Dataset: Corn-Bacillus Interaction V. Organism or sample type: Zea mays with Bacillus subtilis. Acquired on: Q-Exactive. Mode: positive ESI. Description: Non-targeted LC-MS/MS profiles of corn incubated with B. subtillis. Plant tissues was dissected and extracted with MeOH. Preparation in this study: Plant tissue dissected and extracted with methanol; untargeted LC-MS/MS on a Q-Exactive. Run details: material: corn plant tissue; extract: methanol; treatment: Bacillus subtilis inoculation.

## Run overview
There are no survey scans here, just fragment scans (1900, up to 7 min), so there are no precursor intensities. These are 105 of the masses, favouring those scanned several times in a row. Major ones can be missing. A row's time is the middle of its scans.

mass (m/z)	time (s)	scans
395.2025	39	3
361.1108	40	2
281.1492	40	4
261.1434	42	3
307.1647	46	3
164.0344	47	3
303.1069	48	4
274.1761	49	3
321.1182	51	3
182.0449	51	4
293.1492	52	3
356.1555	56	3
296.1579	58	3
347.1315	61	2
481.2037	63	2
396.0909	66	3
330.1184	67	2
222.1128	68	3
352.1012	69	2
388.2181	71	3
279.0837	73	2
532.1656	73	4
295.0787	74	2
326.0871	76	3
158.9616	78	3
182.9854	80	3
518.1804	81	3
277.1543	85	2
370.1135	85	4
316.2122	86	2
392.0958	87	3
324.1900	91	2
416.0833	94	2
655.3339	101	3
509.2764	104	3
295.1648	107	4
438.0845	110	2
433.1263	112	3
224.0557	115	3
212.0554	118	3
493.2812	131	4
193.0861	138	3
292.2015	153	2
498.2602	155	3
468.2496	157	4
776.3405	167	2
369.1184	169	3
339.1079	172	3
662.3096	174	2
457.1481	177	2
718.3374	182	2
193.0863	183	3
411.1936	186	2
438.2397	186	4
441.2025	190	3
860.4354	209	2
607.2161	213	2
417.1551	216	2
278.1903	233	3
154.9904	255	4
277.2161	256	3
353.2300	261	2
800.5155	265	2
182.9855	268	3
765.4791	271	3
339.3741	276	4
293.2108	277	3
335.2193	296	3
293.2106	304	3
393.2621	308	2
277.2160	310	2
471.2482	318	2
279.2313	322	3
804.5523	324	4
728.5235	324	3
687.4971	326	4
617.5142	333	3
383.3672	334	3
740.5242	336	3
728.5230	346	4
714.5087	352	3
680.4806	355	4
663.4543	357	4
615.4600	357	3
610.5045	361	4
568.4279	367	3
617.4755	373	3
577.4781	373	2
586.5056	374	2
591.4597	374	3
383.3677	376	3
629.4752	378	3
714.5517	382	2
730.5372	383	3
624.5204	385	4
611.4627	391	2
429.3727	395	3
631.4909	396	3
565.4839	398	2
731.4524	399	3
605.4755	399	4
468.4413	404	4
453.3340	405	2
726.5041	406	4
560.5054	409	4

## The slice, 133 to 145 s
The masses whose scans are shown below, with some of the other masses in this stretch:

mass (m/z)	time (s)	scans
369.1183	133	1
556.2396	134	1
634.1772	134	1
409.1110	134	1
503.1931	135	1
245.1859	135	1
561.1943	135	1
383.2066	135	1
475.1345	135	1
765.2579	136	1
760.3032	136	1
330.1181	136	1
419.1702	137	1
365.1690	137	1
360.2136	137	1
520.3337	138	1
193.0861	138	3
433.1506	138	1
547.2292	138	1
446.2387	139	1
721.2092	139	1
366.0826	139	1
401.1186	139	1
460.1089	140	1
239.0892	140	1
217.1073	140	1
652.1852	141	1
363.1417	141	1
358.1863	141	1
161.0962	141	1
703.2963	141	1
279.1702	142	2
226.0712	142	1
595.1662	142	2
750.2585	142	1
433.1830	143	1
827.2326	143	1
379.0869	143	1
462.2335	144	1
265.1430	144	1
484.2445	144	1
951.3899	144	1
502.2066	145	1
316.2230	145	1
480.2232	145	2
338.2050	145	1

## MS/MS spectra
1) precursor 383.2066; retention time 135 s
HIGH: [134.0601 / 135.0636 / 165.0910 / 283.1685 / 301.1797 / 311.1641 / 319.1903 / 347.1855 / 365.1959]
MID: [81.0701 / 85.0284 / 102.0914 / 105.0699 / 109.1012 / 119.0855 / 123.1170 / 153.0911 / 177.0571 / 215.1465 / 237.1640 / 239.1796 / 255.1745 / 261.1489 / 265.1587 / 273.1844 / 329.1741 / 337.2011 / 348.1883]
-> Likely formula C20H30O7 ([M+H]+, ion C20H31O7+). Confidence 0.79.
Peak assignments: m/z 81.0701 C6H9+; m/z 85.0284 C4H5O2+; m/z 105.0699 C8H9+; m/z 109.1012 C8H13+; m/z 119.0855 C9H11+; m/z 123.1170 C9H15+; m/z 153.0911 C9H13O2+; m/z 165.0910 C10H13O2+; m/z 237.1640 C18H21+; m/z 239.1796 C18H23+; m/z 255.1745 C18H23O+; m/z 261.1489 C16H21O3+; m/z 265.1587 C19H21O+; m/z 273.1844 C18H25O2+; m/z 283.1685 C19H23O2+; m/z 301.1797 C19H25O3+; m/z 311.1641 C20H23O3+; m/z 319.1903 C19H27O4+; m/z 329.1741 C20H25O4+; m/z 337.2011 C19H29O5+; m/z 347.1855 C20H27O5+; m/z 365.1959 C20H29O6+

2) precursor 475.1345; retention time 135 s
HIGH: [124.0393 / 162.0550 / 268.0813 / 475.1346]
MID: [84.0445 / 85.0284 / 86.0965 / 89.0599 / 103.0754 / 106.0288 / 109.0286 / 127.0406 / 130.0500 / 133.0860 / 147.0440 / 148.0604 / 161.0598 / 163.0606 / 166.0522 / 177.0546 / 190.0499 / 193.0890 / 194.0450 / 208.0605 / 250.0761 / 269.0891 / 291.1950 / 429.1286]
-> Tentative formulas, best first: C22H23N2O10+, score 0.62; C23H27N2O5S2+, score 0.13. Top candidate: [M+H]+ of C22H22N2O10. If C22H23N2O10+: fragment formulas: 429.1286 C21H21N2O8+, 268.0813 C12H14NO6+, 208.0605 C10H10NO4+, 194.0450 C9H8NO4+, 190.0499 C10H8NO3+, 177.0546 C10H9O3+, 162.0550 C9H8NO2+, 161.0598 C10H9O2+, 148.0604 C5H10NO4+, 147.0440 C9H7O2+, 133.0860 C6H13O3+, 130.0500 C5H8NO3+, 124.0393 C6H6NO2+, 109.0286 C6H5O2+, 106.0288 C6H4NO+, 103.0754 C5H11O2+, 89.0599 C4H9O2+, 86.0965 C5H12N+, 85.0284 C4H5O2+, 84.0445 C4H6NO+.

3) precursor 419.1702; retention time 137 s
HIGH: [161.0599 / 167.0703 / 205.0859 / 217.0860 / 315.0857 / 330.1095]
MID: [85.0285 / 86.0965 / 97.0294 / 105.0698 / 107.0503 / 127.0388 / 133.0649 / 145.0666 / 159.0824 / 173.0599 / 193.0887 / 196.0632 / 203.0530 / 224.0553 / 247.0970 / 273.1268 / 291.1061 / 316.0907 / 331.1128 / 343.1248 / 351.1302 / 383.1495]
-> Neutral losses: 2 H2O to 383.1495. Low-mass fragments fit 105.0698 C8H9+, 86.0965 C5H12N+, 85.0285 C4H5O2+.

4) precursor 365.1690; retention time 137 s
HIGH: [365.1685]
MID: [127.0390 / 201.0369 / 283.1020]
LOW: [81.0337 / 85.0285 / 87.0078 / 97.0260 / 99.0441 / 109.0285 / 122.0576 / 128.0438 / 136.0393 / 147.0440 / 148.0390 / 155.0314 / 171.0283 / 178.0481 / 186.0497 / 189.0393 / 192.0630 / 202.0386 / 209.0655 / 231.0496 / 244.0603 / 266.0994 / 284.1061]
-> Low-mass fragments fit 87.0078 C3H3O3+, 85.0285 C4H5O2+, 81.0337 C5H5O+.

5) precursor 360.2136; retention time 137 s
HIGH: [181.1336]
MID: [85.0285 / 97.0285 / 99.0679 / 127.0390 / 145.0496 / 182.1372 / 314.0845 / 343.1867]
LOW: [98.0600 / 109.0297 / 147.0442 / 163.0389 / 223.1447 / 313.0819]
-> Tentative composition C16H30N3O6+. Confidence 0.59.
Peak assignments: m/z 85.0285 C4H5O2+; m/z 97.0285 C5H5O2+; m/z 127.0390 C6H7O3+; m/z 145.0496 C6H9O4+; m/z 163.0389 C9H7O3+; m/z 181.1336 C10H17N2O+; m/z 343.1867 C16H27N2O6+

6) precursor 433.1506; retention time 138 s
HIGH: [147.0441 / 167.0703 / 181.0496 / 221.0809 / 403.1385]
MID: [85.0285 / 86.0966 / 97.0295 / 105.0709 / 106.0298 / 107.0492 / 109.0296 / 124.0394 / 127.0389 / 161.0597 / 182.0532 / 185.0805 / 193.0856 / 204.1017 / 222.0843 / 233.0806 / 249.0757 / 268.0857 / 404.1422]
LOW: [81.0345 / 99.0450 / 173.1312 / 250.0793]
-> Neutral losses: CH2O to 403.1385. Low-mass fragments fit 86.0966 C5H12N+, 85.0285 C4H5O2+. Tentative formulas, best first: C23H21N4O5+, score 0.12.

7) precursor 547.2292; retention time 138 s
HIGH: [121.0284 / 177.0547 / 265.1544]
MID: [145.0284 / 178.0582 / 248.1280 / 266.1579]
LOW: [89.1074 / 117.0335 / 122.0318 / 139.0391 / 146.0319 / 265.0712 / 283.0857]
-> The ion is C27H35N2O10+. Confidence 0.98.
Peak assignments: m/z 121.0284 C7H5O2+; m/z 139.0391 C7H7O3+; m/z 145.0284 C9H5O2+; m/z 177.0547 C10H9O3+; m/z 248.1280 C14H18NO3+; m/z 265.0712 C13H13O6+; m/z 265.1544 C14H21N2O3+

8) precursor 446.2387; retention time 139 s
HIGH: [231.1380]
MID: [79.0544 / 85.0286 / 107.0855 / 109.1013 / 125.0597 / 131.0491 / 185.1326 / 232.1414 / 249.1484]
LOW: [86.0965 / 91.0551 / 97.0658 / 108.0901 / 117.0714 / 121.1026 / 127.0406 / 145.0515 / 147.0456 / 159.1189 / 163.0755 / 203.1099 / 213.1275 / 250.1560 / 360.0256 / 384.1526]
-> Likely formula C21H32O9 ([M+NH4]+, ion C21H36NO9+). Confidence 0.84.
Peak assignments: m/z 79.0544 C6H7+; m/z 85.0286 C4H5O2+; m/z 107.0855 C8H11+; m/z 109.1013 C8H13+; m/z 125.0597 C7H9O2+; m/z 131.0491 C9H7O+; m/z 185.1326 C14H17+; m/z 231.1380 C15H19O2+; m/z 249.1484 C15H21O3+

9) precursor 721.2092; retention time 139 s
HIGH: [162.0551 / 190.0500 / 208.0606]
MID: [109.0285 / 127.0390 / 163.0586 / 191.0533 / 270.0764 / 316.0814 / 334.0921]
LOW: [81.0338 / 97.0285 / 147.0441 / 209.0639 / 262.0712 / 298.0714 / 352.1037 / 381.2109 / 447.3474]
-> Tentative composition C32H42KO16+. This ion alone may not settle the call. Much of the strong signal is not assigned to this ion.

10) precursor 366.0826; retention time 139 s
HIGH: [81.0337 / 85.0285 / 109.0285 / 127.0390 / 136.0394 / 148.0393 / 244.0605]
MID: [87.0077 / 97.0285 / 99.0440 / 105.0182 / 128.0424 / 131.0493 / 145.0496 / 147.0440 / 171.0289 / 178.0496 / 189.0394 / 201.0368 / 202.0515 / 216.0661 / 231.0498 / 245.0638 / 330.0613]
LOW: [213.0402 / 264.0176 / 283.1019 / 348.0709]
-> Tentative composition C16H16NO9+. This ion alone may not settle the call. Confidence 0.90.
Peak assignments: m/z 81.0337 C5H5O+; m/z 85.0285 C4H5O2+; m/z 87.0077 C3H3O3+; m/z 97.0285 C5H5O2+; m/z 99.0440 C5H7O2+; m/z 105.0182 C3H5O4+; m/z 109.0285 C6H5O2+; m/z 127.0390 C6H7O3+; m/z 131.0493 C9H7O+; m/z 136.0394 C7H6NO2+; m/z 145.0496 C6H9O4+; m/z 147.0440 C9H7O2+; m/z 148.0393 C8H6NO2+; m/z 171.0289 C7H7O5+; m/z 178.0496 C9H8NO3+; m/z 189.0394 C7H9O6+; m/z 213.0402 C9H9O6+; m/z 216.0661 C12H10NO3+; m/z 231.0498 C9H11O7+; m/z 244.0605 C13H10NO4+; m/z 330.0613 C16H12NO7+; m/z 348.0709 C16H14NO8+

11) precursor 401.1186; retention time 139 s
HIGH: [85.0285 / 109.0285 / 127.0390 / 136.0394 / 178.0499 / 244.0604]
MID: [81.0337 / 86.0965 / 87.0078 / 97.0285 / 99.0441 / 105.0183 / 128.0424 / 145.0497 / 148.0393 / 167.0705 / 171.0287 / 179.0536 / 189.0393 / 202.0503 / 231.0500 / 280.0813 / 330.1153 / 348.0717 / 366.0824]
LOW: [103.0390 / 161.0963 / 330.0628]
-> Likely formula C16H17NO10 ([M+NH4]+, ion C16H21N2O10+). Confidence 0.94.
Peak assignments: m/z 81.0337 C5H5O+; m/z 85.0285 C4H5O2+; m/z 86.0965 C5H12N+; m/z 87.0078 C3H3O3+; m/z 97.0285 C5H5O2+; m/z 99.0441 C5H7O2+; m/z 103.0390 C4H7O3+; m/z 105.0183 C3H5O4+; m/z 109.0285 C6H5O2+; m/z 127.0390 C6H7O3+; m/z 136.0394 C7H6NO2+; m/z 145.0497 C6H9O4+; m/z 148.0393 C8H6NO2+; m/z 161.0963 C11H13O+; m/z 167.0705 C9H11O3+; m/z 171.0287 C7H7O5+; m/z 178.0499 C9H8NO3+; m/z 189.0393 C7H9O6+; m/z 202.0503 C11H8NO3+; m/z 231.0500 C9H11O7+; m/z 244.0604 C13H10NO4+; m/z 280.0813 C13H14NO6+; m/z 330.0628 C16H12NO7+; m/z 348.0717 C16H14NO8+; m/z 366.0824 C16H16NO9+

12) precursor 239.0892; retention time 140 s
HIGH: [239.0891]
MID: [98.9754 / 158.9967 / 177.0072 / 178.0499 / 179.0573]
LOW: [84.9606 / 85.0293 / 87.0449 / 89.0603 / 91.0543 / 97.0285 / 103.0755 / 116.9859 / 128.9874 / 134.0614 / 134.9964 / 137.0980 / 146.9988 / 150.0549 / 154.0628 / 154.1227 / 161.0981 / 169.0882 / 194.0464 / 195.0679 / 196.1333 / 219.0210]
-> The ion is C10H16NaO5+. This ion alone may not settle the call.

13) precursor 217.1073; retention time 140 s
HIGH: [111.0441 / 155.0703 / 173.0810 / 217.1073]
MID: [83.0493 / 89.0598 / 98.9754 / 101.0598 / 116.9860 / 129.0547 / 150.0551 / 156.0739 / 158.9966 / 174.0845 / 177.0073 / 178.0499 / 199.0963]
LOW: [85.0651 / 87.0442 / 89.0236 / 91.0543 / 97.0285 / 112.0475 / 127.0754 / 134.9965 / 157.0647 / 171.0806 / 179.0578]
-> Tentatively Lactone G (AA-DEG), O=C1CCCCC(=O)OCCOCCO1 (C10H16O5, [M+H]+). Confidence 0.61.
Structure candidates for C10H16O5 [M+H]+, most likely first: 61% Lactone G (AA-DEG), O=C1CCCCC(=O)OCCOCCO1; 39% not listed
Peak assignments: m/z 83.0493 C5H7O+; m/z 89.0598 C4H9O2+; m/z 91.0543 C7H7+; m/z 101.0598 C5H9O2+; m/z 111.0441 C6H7O2+; m/z 127.0754 C7H11O2+; m/z 129.0547 C6H9O3+; m/z 155.0703 C8H11O3+; m/z 173.0810 C8H13O4+; m/z 199.0963 C10H15O4+; m/z 217.1073 C10H17O5+ (precursor)

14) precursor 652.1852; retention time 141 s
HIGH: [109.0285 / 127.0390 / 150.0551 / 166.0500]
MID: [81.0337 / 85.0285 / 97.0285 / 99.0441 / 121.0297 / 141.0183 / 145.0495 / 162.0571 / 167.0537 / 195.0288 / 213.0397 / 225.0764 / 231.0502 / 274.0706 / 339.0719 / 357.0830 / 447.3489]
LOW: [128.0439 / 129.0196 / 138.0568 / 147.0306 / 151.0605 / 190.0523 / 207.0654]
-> The ion is C29H34NO16+. Confidence 0.92.
Peak assignments: m/z 81.0337 C5H5O+; m/z 85.0285 C4H5O2+; m/z 97.0285 C5H5O2+; m/z 99.0441 C5H7O2+; m/z 109.0285 C6H5O2+; m/z 127.0390 C6H7O3+; m/z 141.0183 C6H5O4+; m/z 145.0495 C6H9O4+; m/z 150.0551 C8H8NO2+; m/z 166.0500 C8H8NO3+; m/z 195.0288 C9H7O5+; m/z 207.0654 C11H11O4+; m/z 213.0397 C9H9O6+; m/z 225.0764 C11H13O5+; m/z 231.0502 C9H11O7+; m/z 274.0706 C14H12NO5+; m/z 339.0719 C15H15O9+; m/z 357.0830 C15H17O10+

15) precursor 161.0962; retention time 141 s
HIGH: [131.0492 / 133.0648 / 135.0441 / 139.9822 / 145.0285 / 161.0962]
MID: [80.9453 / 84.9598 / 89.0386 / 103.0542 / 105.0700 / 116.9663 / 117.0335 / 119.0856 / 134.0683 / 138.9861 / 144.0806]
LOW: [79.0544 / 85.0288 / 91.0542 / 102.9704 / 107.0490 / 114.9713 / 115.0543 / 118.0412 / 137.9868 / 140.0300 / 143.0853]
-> Likely formula C11H12O ([M+H]+, ion C11H13O+). Confidence 0.73.
Peak assignments: m/z 89.0386 C7H5+; m/z 103.0542 C8H7+; m/z 105.0700 C8H9+; m/z 107.0490 C7H7O+; m/z 117.0335 C8H5O+; m/z 119.0856 C9H11+; m/z 131.0492 C9H7O+; m/z 133.0648 C9H9O+; m/z 161.0962 C11H13O+ (precursor)

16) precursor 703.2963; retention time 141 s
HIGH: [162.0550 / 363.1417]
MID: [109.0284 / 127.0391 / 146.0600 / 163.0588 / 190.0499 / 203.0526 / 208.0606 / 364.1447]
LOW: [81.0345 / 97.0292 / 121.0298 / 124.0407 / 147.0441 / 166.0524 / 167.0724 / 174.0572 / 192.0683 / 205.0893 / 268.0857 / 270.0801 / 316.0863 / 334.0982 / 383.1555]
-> Best formula C36H37F3N8O4 as [M+H]+; not identified further.
Peak assignments: m/z 109.0284 C6H5O2+; m/z 127.0391 C6H7O3+; m/z 146.0600 C9H8NO+; m/z 162.0550 C9H8NO2+; m/z 190.0499 C10H8NO3+; m/z 208.0606 C10H10NO4+

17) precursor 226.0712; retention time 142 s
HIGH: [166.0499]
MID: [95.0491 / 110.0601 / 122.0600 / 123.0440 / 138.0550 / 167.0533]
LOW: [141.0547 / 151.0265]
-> Tentatively HDMBOA, COc1ccc2c(c1)OC(O)C(=O)N2OC (C10H11NO5, [M+H]+). Confidence 0.66.
Structure candidates for C10H11NO5 [M+H]+, most likely first: 66% HDMBOA, COc1ccc2c(c1)OC(O)C(=O)N2OC; 4% 4-hydroxy-2,7-dimethoxy-1,4-benzoxazin-3-one, COc1ccc2c(c1)OC(OC)C(=O)N2O; 3% COC(=O)C(=O)Nc1cc(OC)ccc1O (in silico); 27% not listed
Peak assignments: m/z 95.0491 C6H7O+; m/z 110.0601 C6H8NO+; m/z 122.0600 C7H8NO+; m/z 123.0440 C7H7O2+; m/z 138.0550 C7H8NO2+; m/z 166.0499 C8H8NO3+

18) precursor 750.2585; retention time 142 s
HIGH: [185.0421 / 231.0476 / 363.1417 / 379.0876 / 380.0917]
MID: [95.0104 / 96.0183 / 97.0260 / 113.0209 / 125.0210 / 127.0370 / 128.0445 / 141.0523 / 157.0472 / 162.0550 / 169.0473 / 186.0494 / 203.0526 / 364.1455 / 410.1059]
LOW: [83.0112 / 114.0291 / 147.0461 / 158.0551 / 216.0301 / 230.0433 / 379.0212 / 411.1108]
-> Tentative formulas, best first: C33H45NNaO17+, score 0.29.

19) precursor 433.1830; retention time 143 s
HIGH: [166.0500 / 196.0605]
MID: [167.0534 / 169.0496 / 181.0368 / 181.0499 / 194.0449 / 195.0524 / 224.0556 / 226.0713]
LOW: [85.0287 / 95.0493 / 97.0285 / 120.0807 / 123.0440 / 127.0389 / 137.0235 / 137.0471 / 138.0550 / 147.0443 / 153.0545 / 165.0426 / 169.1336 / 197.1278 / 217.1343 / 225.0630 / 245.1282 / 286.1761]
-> Likely formula C18H25NO10 ([M+NH4]+, ion C18H29N2O10+). Confidence 0.79.
Peak assignments: m/z 123.0440 C7H7O2+; m/z 153.0545 C8H9O3+; m/z 166.0500 C8H8NO3+; m/z 169.0496 C8H9O4+; m/z 169.1336 C9H17N2O+; m/z 181.0499 C9H9O4+; m/z 194.0449 C9H8NO4+; m/z 196.0605 C9H10NO4+; m/z 224.0556 C10H10NO5+; m/z 226.0713 C10H12NO5+

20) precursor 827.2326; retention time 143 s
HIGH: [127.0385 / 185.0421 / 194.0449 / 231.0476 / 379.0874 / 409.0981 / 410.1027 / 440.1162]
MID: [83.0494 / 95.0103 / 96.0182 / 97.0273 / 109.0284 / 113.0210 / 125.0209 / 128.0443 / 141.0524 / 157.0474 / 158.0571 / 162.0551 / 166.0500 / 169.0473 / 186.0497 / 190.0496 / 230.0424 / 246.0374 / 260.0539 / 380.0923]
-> Low-mass fragments fit 83.0494 C5H7O+.

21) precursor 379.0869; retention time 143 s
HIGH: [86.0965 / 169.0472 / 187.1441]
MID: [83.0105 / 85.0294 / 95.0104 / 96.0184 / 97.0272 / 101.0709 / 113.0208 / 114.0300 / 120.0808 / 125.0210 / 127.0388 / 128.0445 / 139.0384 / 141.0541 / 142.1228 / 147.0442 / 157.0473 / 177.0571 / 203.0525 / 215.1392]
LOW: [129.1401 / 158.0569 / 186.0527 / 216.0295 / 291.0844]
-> Low-mass fragments fit 120.0808 C8H10N+, 101.0709 C4H9N2O+, 96.0184 C3H2N3O+, 86.0965 C5H12N+.

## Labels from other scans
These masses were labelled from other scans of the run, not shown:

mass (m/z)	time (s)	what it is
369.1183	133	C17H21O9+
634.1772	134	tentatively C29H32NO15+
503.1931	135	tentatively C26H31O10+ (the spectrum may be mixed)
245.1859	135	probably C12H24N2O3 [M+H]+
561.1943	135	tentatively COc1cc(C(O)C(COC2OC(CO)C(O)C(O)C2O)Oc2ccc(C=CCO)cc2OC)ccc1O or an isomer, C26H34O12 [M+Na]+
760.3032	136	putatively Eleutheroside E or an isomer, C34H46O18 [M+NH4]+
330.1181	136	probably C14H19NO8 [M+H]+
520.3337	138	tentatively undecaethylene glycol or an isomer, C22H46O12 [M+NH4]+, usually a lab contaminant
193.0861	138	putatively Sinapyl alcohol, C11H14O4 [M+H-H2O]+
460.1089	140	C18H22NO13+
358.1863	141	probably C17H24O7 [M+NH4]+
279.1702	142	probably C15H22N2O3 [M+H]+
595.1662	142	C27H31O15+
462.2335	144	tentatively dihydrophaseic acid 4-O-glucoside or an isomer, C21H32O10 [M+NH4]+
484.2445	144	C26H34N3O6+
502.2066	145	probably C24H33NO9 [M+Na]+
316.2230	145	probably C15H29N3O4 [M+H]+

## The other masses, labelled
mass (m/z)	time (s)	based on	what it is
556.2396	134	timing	probably [M+NH4]+ of the molecule that gives 561.1943 (C26H34O12)
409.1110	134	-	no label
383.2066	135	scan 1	probably C20H30O7 [M+H]+
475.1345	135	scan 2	no label
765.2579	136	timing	probably [M+Na]+ of the molecule that gives 760.3032 (putatively Eleutheroside E or an isomer)
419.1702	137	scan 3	no label
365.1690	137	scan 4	no label
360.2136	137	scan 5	tentatively C16H30N3O6+
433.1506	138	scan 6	no label
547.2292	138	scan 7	C27H35N2O10+
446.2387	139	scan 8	probably C21H32O9 [M+NH4]+
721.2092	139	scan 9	tentatively C32H42KO16+ (the spectrum may be mixed)
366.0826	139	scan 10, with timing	probably [M+H-H2O]+ of the molecule that gives 401.1186 (C16H17NO10)
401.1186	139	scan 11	probably C16H17NO10 [M+NH4]+
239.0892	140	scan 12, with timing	probably [M+Na]+ of the molecule that gives 217.1073 (tentatively Lactone G (AA-DEG)), usually a lab contaminant
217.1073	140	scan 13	tentatively Lactone G (AA-DEG), C10H16O5 [M+H]+, usually a lab contaminant
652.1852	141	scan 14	C29H34NO16+
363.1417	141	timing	probably [M+Na]+ of the molecule that gives 358.1863 (C17H24O7)
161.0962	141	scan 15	probably C11H12O [M+H]+
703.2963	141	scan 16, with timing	probably C36H37F3N8O4 [M+H]+, though it may just be [2M+Na]+ of the molecule that gives 358.1863 (C17H24O7)
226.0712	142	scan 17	tentatively HDMBOA, C10H11NO5 [M+H]+
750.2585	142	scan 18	no label
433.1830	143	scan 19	probably C18H25NO10 [M+NH4]+
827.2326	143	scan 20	no label
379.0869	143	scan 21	no label
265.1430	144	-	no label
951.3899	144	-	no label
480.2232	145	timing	probably [M+H]+ of the molecule that gives 502.2066 (C24H33NO9)
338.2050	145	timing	probably [M+Na]+ of the molecule that gives 316.2230 (C15H29N3O4)

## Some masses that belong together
- At 135 s, 2 masses probably come from one molecule, tentatively COc1cc(C(O)C(COC2OC(CO)C(O)C(O)C2O)Oc2ccc(C=CCO)cc2OC)ccc1O or an isomer (C26H34O12): 561.1943 [M+Na]+ and 556.2396 [M+NH4]+.
- At 136 s, 2 masses probably come from one molecule, putatively Eleutheroside E or an isomer (C34H46O18): 760.3032 [M+NH4]+ and 765.2579 [M+Na]+.
- At 139 s, 2 masses probably come from one molecule, C16H17NO10: 401.1186 [M+NH4]+ and 366.0826 [M+H-H2O]+.
- At 140 s, 2 masses probably come from one molecule, tentatively Lactone G (AA-DEG) (C10H16O5), usually a lab contaminant: 217.1073 [M+H]+ and 239.0892 [M+Na]+.
- At 141 s, 2 masses probably come from one molecule, C17H24O7: 358.1863 [M+NH4]+ and 363.1417 [M+Na]+.
- At 145 s, 2 masses probably come from one molecule, C24H33NO9: 502.2066 [M+Na]+ and 480.2232 [M+H]+.
- At 145 s, 2 masses probably come from one molecule, C15H29N3O4: 316.2230 [M+H]+ and 338.2050 [M+Na]+.